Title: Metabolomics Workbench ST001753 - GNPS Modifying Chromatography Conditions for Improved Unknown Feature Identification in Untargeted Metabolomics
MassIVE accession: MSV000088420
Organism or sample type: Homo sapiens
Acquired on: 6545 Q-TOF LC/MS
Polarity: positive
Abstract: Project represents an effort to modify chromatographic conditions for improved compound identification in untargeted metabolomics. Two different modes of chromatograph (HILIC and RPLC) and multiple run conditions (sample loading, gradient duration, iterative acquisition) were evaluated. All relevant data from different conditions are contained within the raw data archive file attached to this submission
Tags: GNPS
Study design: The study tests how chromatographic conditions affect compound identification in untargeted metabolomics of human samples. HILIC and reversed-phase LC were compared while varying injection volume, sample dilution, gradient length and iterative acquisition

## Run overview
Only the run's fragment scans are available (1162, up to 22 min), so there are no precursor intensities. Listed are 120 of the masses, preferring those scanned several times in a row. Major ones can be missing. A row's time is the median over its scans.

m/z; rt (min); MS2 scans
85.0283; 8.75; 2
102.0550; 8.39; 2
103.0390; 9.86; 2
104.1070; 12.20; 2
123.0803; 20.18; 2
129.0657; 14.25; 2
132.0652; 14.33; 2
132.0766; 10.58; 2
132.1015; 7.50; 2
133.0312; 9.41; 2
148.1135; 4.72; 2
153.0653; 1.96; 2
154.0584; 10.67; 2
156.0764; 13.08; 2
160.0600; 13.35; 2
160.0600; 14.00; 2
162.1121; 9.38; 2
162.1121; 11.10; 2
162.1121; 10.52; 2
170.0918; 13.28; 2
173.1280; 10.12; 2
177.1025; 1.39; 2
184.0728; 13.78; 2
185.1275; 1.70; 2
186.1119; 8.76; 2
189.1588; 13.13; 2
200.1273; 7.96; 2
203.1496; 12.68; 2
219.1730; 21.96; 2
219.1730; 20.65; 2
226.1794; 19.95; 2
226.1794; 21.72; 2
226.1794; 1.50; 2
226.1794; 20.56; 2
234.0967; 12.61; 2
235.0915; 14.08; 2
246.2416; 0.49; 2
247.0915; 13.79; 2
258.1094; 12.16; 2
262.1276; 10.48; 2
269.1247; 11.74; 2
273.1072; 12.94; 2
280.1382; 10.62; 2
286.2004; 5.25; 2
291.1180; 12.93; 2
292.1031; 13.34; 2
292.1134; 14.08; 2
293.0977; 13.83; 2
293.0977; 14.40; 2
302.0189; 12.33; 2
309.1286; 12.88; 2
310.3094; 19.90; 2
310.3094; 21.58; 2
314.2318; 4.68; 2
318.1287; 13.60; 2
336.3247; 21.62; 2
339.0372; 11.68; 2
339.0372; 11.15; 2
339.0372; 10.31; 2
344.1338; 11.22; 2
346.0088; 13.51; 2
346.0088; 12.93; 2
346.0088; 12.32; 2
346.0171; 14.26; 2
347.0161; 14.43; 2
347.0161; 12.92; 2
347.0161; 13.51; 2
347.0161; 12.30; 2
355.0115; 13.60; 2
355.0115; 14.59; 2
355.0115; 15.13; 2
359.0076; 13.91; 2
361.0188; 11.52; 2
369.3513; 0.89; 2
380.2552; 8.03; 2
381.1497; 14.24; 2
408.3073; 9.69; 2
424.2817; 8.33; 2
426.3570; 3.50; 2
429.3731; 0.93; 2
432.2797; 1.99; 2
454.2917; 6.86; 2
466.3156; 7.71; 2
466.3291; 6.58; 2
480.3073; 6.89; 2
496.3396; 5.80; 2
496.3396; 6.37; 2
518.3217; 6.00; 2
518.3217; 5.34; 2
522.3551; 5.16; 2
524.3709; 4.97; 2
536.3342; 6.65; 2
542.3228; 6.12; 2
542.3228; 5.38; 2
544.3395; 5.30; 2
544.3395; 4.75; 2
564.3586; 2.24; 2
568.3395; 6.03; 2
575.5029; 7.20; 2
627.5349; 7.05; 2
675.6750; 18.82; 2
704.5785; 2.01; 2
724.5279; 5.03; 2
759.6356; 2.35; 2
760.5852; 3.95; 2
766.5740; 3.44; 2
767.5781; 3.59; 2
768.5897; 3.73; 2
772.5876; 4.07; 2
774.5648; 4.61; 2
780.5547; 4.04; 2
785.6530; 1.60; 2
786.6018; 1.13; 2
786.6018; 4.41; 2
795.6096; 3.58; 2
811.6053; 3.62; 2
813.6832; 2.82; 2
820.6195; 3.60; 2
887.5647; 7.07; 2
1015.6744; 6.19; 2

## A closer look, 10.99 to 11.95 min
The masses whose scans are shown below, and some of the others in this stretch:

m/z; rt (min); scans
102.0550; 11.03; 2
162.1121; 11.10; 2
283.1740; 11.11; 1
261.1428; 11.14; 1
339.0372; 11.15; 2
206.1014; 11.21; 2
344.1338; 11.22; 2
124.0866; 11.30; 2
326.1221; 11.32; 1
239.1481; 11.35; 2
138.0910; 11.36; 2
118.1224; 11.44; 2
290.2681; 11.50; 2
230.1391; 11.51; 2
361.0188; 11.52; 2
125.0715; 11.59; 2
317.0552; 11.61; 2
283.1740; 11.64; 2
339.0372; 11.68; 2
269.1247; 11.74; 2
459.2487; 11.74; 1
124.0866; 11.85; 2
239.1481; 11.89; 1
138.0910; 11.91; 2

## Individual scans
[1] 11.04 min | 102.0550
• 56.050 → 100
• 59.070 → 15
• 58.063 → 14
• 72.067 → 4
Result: C4H8NO2+; most likely C4H7NO2 as [M+H]+. No structure assigned.
Structure candidates, most likely first: 11% Homoserine lactone, NC1CCOC1=O as [M+H]+; 3% 2-(aziridin-2-yl)acetic acid, O=C(O)CC1CN1 as [M+H]+; 3% threonine, CC(O)C(N)C(=O)O as [M+H-H2O]+; 83% none of these
Peak assignments: 56.050 C3H6N+ (CH2O2 lost)

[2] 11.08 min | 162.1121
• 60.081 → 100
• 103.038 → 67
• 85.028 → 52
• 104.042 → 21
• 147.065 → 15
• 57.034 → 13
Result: Composition C7H16NO3+; not identified further. Class: Organonitrogen compounds.
Peak assignments: 57.034 C3H5O+; 60.081 C3H10N+; 85.028 C4H5O2+; 103.038 C4H7O3+ (C3H9N lost)

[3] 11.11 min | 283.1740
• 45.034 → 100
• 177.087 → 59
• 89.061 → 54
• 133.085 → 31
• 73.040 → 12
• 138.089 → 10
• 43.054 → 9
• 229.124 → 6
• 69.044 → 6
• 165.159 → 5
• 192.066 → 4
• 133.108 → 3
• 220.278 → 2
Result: Ion formula probably C12H27O7+. This spectrum alone may not be enough to confirm it.

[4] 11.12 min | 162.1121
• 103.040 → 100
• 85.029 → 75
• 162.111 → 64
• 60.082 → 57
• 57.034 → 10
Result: Precursor loses C3H9N to 103.040. Low-mass fragments fit 103.040 C4H7O3+, 57.034 C3H5O+.

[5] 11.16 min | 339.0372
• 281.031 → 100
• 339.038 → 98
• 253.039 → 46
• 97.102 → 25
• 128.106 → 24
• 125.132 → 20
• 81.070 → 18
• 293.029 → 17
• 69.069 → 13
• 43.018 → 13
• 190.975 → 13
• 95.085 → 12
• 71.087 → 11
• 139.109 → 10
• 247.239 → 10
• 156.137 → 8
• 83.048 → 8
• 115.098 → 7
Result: Low-mass fragments fit 125.132 C9H17+, 95.085 C7H11+, 81.070 C6H9+, 43.018 C2H3O+.

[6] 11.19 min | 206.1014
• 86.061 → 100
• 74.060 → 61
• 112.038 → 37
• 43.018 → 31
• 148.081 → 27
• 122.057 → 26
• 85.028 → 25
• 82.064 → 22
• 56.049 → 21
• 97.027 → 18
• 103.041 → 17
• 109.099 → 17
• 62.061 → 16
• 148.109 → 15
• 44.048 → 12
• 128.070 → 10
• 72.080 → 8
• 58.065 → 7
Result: Composition C8H16NO5+; not identified further.

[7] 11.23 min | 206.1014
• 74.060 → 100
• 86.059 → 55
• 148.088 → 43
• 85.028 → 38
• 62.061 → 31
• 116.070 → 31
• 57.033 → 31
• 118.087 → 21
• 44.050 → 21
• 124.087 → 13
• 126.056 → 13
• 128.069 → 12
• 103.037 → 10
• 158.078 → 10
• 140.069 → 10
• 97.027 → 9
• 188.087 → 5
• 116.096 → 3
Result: Ion formula probably C8H16NO5+.
Peak assignments: 44.050 C2H6N+; 57.033 C3H5O+; 62.061 C2H8NO+; 74.060 C3H8NO+; 85.028 C4H5O2+; 86.059 C4H8NO+; 116.070 C5H10NO2+ (C3H6O3 lost)

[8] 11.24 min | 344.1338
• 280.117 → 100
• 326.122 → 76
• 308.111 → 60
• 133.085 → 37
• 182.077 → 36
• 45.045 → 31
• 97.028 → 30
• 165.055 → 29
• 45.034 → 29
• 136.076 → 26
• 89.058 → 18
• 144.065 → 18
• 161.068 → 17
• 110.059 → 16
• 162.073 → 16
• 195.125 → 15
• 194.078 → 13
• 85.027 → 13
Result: Ion formula probably C15H22NO8+.
Structure candidates for C15H21NO8 [M+H]+, most likely first: 5% O=C(O)C(Cc1ccc(O)cc1)NCC(=O)C(O)C(O)C(O)CO; 4% N-(1-deoxy-fructopyranos-1-yl)-tyrosine betaine, O=C(O)C(Cc1ccc(O)cc1)NCC1(O)OCC(O)C(O)C1O; 3% NC(Cc1ccc(O)cc1)C(=O)OCC(=O)C(O)C(O)C(O)CO; 88% none of these
Peak assignments: 45.034 C2H5O+; 97.028 C5H5O2+; 110.059 C6H8NO+; 133.085 C6H13O3+; 136.076 C8H10NO+; 144.065 C6H10NO3+; 165.055 C9H9O3+; 195.125 C11H17NO2+•; 280.117 C14H18NO5+ (CH2O2 + H2O lost); 308.111 C15H18NO6+ (2 H2O lost); 326.122 C15H20NO7+ (H2O lost)

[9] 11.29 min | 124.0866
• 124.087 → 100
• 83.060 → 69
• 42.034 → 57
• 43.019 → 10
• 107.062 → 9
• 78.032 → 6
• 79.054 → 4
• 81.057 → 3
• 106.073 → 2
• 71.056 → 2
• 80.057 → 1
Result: Composition C6H10N3+; not identified further.
Peak assignments: 42.034 C2H4N+ (C4H6N2 lost); 83.060 C4H7N2+ (C2H3N lost); 124.087 C6H10N3+ (precursor)

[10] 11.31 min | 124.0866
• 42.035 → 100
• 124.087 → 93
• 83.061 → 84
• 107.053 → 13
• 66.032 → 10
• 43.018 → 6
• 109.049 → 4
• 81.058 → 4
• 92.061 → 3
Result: Composition C6H10N3+; not identified further.
Peak assignments: 42.035 C2H4N+ (C4H6N2 lost); 83.061 C4H7N2+ (C2H3N lost); 124.087 C6H10N3+ (precursor)

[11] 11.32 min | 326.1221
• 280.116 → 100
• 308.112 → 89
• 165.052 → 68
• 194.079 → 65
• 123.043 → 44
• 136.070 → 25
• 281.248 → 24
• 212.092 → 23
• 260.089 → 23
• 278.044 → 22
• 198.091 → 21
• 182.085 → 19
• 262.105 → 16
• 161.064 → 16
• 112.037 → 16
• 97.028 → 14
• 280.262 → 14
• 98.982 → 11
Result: C15H20NO7+; most likely C15H19NO7 as [M+H]+. No structure assigned. Class: Carboxylic acids and derivatives.
Peak assignments: 97.028 C5H5O2+; 198.091 C13H12NO+; 212.092 C10H14NO4+; 260.089 C11H16O7+•; 280.116 C14H18NO5+ (CH2O2 lost); 308.112 C15H18NO6+ (H2O lost)

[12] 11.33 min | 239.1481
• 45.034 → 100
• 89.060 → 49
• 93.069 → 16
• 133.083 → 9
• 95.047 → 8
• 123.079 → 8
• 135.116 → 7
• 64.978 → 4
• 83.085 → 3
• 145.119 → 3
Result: Likely pentaethylene glycol, OCCOCCOCCOCCOCCO or a close isomer (C10H22O6, [M+H]+). Class: Organooxygen compounds.
Structure candidates for C10H22O6 [M+H]+, most likely first: 32% pentaethylene glycol, OCCOCCOCCOCCOCCO; 68% none of these
Peak assignments: 45.034 C2H5O+; 89.060 C4H9O2+; 93.069 C7H9+

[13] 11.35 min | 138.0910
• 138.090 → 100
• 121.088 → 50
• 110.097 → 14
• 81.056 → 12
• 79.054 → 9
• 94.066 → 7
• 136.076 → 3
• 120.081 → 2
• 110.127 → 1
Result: Composition C8H12NO+; not identified further.
Structure candidates, most likely first: 14% 1-hydroxy-2,3,4-trimethylpyridin-1-ium, Cc1cc[n+](O)c(C)c1C as [M]+; 11% 1-hydroxy-2,3,6-trimethylpyridin-1-ium, Cc1ccc(C)[n+](O)c1C as [M]+; 10% 1-hydroxy-2,4,6-trimethylpyridin-1-ium, Cc1cc(C)[n+](O)c(C)c1 as [M]+; 9% 1-hydroxy-3,4,5-trimethylpyridin-1-ium, Cc1c[n+](O)cc(C)c1C as [M]+; 4% 2,4,5-trimethyl-1-oxidopyridin-1-ium, Cc1cc(C)[n+]([O-])cc1C as [M+H]+; 52% none of these
Peak assignments: 79.054 C6H7+ (C2H5NO lost); 120.081 C8H10N+ (H2O lost); 121.088 C8H11N+•; 138.090 C8H12NO+ (precursor)

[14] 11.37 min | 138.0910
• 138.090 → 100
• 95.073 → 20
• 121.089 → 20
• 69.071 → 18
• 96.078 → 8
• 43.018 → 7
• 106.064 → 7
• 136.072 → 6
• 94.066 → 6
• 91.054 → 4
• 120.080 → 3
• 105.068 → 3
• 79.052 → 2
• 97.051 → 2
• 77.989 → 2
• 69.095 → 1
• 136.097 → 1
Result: Composition C8H12NO+; not identified further.
Structure candidates, most likely first: 9% 2,4,6-Trimethylpyridine 1-oxide, Cc1cc(C)[n+]([O-])c(C)c1 as [M+H]+; 7% 1-hydroxy-3,4,5-trimethylpyridin-1-ium, Cc1c[n+](O)cc(C)c1C as [M]+; 6% 1-hydroxy-2,3,6-trimethylpyridin-1-ium, Cc1ccc(C)[n+](O)c1C as [M]+; 78% none of these
Peak assignments: 43.018 C2H3O+ (C6H9N lost); 69.071 C5H9+ (C3H3NO lost); 91.054 C7H7+ (CH5NO lost); 94.066 C6H8N+ (C2H4O lost); 120.080 C8H10N+ (H2O lost); 121.089 C8H11N+•; 138.090 C8H12NO+ (precursor)

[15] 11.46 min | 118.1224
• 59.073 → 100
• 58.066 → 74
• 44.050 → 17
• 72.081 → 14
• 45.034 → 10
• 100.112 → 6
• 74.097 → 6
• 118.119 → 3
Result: Composition C6H16NO+; not identified further. Class: Organonitrogen compounds.
Peak assignments: 44.050 C2H6N+ (C4H10O lost); 45.034 C2H5O+ (C4H11N lost); 58.066 C3H8N+ (C3H8O lost); 72.081 C4H10N+ (C2H6O lost); 74.097 C4H12N+ (C2H4O lost); 100.112 C6H14N+ (H2O lost)

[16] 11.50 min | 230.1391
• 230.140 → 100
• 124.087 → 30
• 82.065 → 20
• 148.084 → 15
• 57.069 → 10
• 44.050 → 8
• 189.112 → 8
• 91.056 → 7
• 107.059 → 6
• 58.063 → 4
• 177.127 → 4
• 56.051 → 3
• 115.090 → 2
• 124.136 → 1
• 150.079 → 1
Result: Composition C12H16N5+; not identified further. Class: Diazines.
Peak assignments: 44.050 C2H6N+; 57.069 C4H9+; 82.065 C5H8N+; 107.059 C6H7N2+; 124.087 C6H10N3+; 177.127 C10H15N3+•; 230.140 C12H16N5+ (precursor)

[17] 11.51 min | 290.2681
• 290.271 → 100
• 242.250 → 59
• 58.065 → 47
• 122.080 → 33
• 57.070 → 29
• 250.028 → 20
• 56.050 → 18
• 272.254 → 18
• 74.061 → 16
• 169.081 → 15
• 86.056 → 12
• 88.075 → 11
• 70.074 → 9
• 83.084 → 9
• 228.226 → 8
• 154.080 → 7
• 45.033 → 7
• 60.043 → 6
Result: Low-mass fragments fit 122.080 C4H12NO3+, 88.075 C4H10NO+, 74.061 C3H8NO+, 58.065 C3H8N+, 57.070 C4H9+, 56.050 C3H6N+, 45.033 C2H5O+.

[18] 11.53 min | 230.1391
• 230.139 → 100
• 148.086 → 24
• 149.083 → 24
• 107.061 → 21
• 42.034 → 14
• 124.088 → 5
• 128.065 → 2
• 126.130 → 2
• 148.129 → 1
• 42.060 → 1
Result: Composition C12H16N5+; not identified further. Class: Diazines.
Peak assignments: 42.034 C2H4N+; 107.061 C6H7N2+; 148.086 C8H10N3+ (C4H6N2 lost); 149.083 C7H9N4+ (C5H7N lost); 230.139 C12H16N5+ (precursor)

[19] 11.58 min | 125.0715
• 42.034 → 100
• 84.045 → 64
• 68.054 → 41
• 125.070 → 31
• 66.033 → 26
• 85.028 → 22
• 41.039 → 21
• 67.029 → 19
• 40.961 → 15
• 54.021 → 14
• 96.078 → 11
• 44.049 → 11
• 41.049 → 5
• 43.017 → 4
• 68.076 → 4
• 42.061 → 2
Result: Ion formula probably C6H9N2O+. A better scan would help confirm this.
Peak assignments: 41.039 C3H5+ (C3H4N2O lost); 42.034 C2H4N+ (C4H5NO lost); 43.017 C2H3O+ (C4H6N2 lost); 44.049 C2H6N+ (C4H3NO lost); 66.033 C4H4N+ (C2H5NO lost); 67.029 C3H3N2+ (C3H6O lost); 84.045 C4H6NO+ (C2H3N lost); 125.070 C6H9N2O+ (precursor)

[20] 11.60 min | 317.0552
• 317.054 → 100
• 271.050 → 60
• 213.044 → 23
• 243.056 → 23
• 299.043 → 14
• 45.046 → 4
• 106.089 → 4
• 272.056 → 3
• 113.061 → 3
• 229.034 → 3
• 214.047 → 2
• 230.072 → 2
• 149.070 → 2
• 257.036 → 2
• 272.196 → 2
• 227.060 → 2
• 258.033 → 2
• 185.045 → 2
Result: Precursor loses CH2O2 to 271.050, C2H2O3 to 243.056. Formula candidates: C10H13N4O6S+, score 0.21.

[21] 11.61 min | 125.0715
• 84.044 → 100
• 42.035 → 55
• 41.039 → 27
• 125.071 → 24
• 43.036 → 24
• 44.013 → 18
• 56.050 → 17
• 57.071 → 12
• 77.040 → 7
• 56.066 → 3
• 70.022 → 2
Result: Ion formula probably C6H9N2O+. A better scan would help confirm this.
Peak assignments: 41.039 C3H5+ (C3H4N2O lost); 44.013 CH2NO+ (C5H7N lost); 56.050 C3H6N+ (C3H3NO lost); 57.071 C4H9+ (C2N2O lost); 84.044 C4H6NO+ (C2H3N lost); 125.071 C6H9N2O+ (precursor)

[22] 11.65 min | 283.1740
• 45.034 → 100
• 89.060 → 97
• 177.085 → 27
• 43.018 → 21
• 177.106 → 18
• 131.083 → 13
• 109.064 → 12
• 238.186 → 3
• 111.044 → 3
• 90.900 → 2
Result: Hexaethylene glycol, OCCOCCOCCOCCOCCOCCO or a close isomer (C12H26O7, [M+H]+). Class: Organooxygen compounds.
Structure candidates for C12H26O7 [M+H]+, most likely first: 46% Hexaethylene glycol, OCCOCCOCCOCCOCCOCCO; 54% none of these
Peak assignments: 43.018 C2H3O+; 45.034 C2H5O+; 89.060 C4H9O2+; 109.064 C7H9O+

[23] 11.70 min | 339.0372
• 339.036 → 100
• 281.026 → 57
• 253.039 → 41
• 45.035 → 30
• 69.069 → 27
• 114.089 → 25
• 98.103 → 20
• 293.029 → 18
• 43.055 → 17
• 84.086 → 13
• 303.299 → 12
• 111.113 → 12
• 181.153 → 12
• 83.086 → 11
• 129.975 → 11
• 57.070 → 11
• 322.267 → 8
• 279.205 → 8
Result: Low-mass fragments fit 83.086 C6H11+, 69.069 C5H9+, 57.070 C4H9+, 43.055 C3H7+.

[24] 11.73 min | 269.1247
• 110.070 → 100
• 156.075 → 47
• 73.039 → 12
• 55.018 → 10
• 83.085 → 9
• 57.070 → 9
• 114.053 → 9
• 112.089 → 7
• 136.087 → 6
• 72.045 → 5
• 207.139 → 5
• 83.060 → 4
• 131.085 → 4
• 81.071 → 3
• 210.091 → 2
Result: [M+H]+ of C11H16N4O4, probably N-Acetyl-L-carnosine, CC(=O)NCCC(=O)NC(Cc1cnc[nH]1)C(=O)O.
Structure candidates for C11H16N4O4 [M+H]+, most likely first: 88% N-Acetyl-L-carnosine, CC(=O)NCCC(=O)NC(Cc1cnc[nH]1)C(=O)O; 12% none of these
Peak assignments: 55.018 C3H3O+; 57.070 C4H9+; 73.039 C2H5N2O+; 83.060 C4H7N2+ (piece *Cc1cnc[nH]1); 83.085 C6H11+; 110.070 C5H8N3+ histidine immonium; 136.087 C7H10N3+

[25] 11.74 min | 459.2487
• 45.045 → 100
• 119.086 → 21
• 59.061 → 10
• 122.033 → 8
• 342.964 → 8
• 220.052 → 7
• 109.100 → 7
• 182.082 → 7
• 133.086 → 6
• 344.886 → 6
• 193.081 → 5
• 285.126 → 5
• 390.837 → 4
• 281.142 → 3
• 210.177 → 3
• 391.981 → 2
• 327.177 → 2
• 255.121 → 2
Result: Low-mass fragments fit 109.100 C8H13+, 59.061 C2H7N2+.

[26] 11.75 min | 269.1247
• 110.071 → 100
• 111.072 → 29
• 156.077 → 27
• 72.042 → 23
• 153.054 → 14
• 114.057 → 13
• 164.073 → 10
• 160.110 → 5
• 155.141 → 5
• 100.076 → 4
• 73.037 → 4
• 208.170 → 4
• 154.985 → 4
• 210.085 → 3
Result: [M+H]+ of C11H16N4O4, probably N-Acetyl-L-carnosine, CC(=O)NCCC(=O)NC(Cc1cnc[nH]1)C(=O)O.
Structure candidates for C11H16N4O4 [M+H]+, most likely first: 86% N-Acetyl-L-carnosine, CC(=O)NCCC(=O)NC(Cc1cnc[nH]1)C(=O)O; 14% none of these
Peak assignments: 100.076 C5H10NO+; 110.071 C5H8N3+ histidine immonium; 153.054 C8H9O3+; 156.077 C6H10N3O2+ (piece *NC(Cc1cnc[nH]1)C(=O)O)

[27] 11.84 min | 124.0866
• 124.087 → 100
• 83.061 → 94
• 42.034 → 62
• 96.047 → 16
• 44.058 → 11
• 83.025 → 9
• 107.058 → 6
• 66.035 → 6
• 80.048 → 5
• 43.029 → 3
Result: Composition C6H10N3+; not identified further.
Peak assignments: 42.034 C2H4N+ (C4H6N2 lost); 66.035 C4H4N+ (C2H6N2 lost); 80.048 C5H6N+ (CH4N2 lost); 83.061 C4H7N2+ (C2H3N lost); 124.087 C6H10N3+ (precursor)

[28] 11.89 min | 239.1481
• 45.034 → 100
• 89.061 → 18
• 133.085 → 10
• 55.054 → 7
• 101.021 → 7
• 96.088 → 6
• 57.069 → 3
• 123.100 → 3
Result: Likely pentaethylene glycol, OCCOCCOCCOCCOCCO or a close isomer (C10H22O6, [M+H]+). Class: Organooxygen compounds.
Structure candidates for C10H22O6 [M+H]+, most likely first: 32% pentaethylene glycol, OCCOCCOCCOCCOCCO; 68% none of these
Peak assignments: 45.034 C2H5O+; 55.054 C4H7+; 133.085 C6H13O3+

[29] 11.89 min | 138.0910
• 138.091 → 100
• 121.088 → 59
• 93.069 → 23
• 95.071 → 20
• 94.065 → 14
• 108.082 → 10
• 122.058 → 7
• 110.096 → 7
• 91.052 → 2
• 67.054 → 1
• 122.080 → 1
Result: C8H12NO+; most likely C8H11NO as [M+H]+. No structure assigned.
Structure candidates, most likely first: 12% 2,4,6-Trimethylpyridine 1-oxide, Cc1cc(C)[n+]([O-])c(C)c1 as [M+H]+; 12% 1-hydroxy-2,4,5-trimethylpyridin-1-ium, Cc1cc(C)[n+](O)cc1C as [M]+; 9% 1-hydroxy-2,3,6-trimethylpyridin-1-ium, Cc1ccc(C)[n+](O)c1C as [M]+; 7% 1-hydroxy-2,3,4-trimethylpyridin-1-ium, Cc1cc[n+](O)c(C)c1C as [M]+; 4% 2,3,5-trimethyl-1-oxidopyridin-1-ium, Cc1cc(C)c(C)[n+]([O-])c1 as [M+H]+; 56% none of these
Peak assignments: 93.069 C7H9+ (CH3NO lost); 94.065 C6H8N+ (C2H4O lost); 110.096 C7H12N+ (CO lost); 121.088 C8H11N+•; 138.091 C8H12NO+ (precursor)

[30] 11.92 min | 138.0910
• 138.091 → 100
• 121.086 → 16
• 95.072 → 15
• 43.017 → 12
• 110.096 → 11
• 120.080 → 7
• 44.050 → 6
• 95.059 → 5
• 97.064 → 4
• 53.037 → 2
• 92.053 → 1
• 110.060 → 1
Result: C8H12NO+; most likely C8H11NO as [M+H]+. No structure assigned.
Peak assignments: 43.017 C2H3O+ (C6H9N lost); 44.050 C2H6N+ (C6H6O lost); 97.064 C6H9O+ (C2H3N lost); 110.060 C6H8NO+ (C2H4 lost); 110.096 C7H12N+ (CO lost); 120.080 C8H10N+ (H2O lost); 138.091 C8H12NO+ (precursor)

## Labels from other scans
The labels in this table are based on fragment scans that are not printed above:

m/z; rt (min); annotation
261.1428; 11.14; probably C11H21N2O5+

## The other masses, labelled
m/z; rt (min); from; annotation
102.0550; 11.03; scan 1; probably C4H7NO2 [M+H]+
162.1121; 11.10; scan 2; C7H16NO3+
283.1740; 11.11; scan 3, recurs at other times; tentatively C12H27O7+ (perhaps background, or a peak's tail)
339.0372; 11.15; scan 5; unknown
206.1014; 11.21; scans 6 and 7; probably C8H16NO5+
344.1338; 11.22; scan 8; tentatively C15H22NO8+
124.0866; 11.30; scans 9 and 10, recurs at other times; C6H10N3+ (perhaps background, or a peak's tail)
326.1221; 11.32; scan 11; probably C15H19NO7 [M+H]+
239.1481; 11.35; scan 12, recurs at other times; likely pentaethylene glycol or an isomer, C10H22O6 [M+H]+, usually a lab contaminant (perhaps background, or a peak's tail)
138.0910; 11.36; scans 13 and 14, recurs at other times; C8H12NO+ (perhaps background, or a peak's tail)
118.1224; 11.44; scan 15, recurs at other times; C6H16NO+ (perhaps background, or a peak's tail)
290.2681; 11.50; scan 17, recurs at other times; unknown (perhaps background, or a peak's tail)
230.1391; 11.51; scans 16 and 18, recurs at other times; C12H16N5+ (perhaps background, or a peak's tail)
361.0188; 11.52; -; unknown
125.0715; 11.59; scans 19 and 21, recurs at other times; tentatively C6H9N2O+ (perhaps background, or a peak's tail)
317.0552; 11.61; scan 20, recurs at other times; unknown (perhaps background, or a peak's tail)
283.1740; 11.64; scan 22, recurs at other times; Hexaethylene glycol or an isomer, C12H26O7 [M+H]+, usually a lab contaminant (perhaps background, or a peak's tail)
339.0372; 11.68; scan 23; unknown
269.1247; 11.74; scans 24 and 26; likely N-Acetyl-L-carnosine, C11H16N4O4 [M+H]+
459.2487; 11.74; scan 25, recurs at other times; unknown (perhaps background, or a peak's tail)
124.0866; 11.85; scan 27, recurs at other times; C6H10N3+ (perhaps background, or a peak's tail)
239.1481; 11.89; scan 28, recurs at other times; likely pentaethylene glycol or an isomer, C10H22O6 [M+H]+, usually a lab contaminant (perhaps background, or a peak's tail)
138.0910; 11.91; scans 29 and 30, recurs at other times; probably C8H11NO [M+H]+ (perhaps background, or a peak's tail)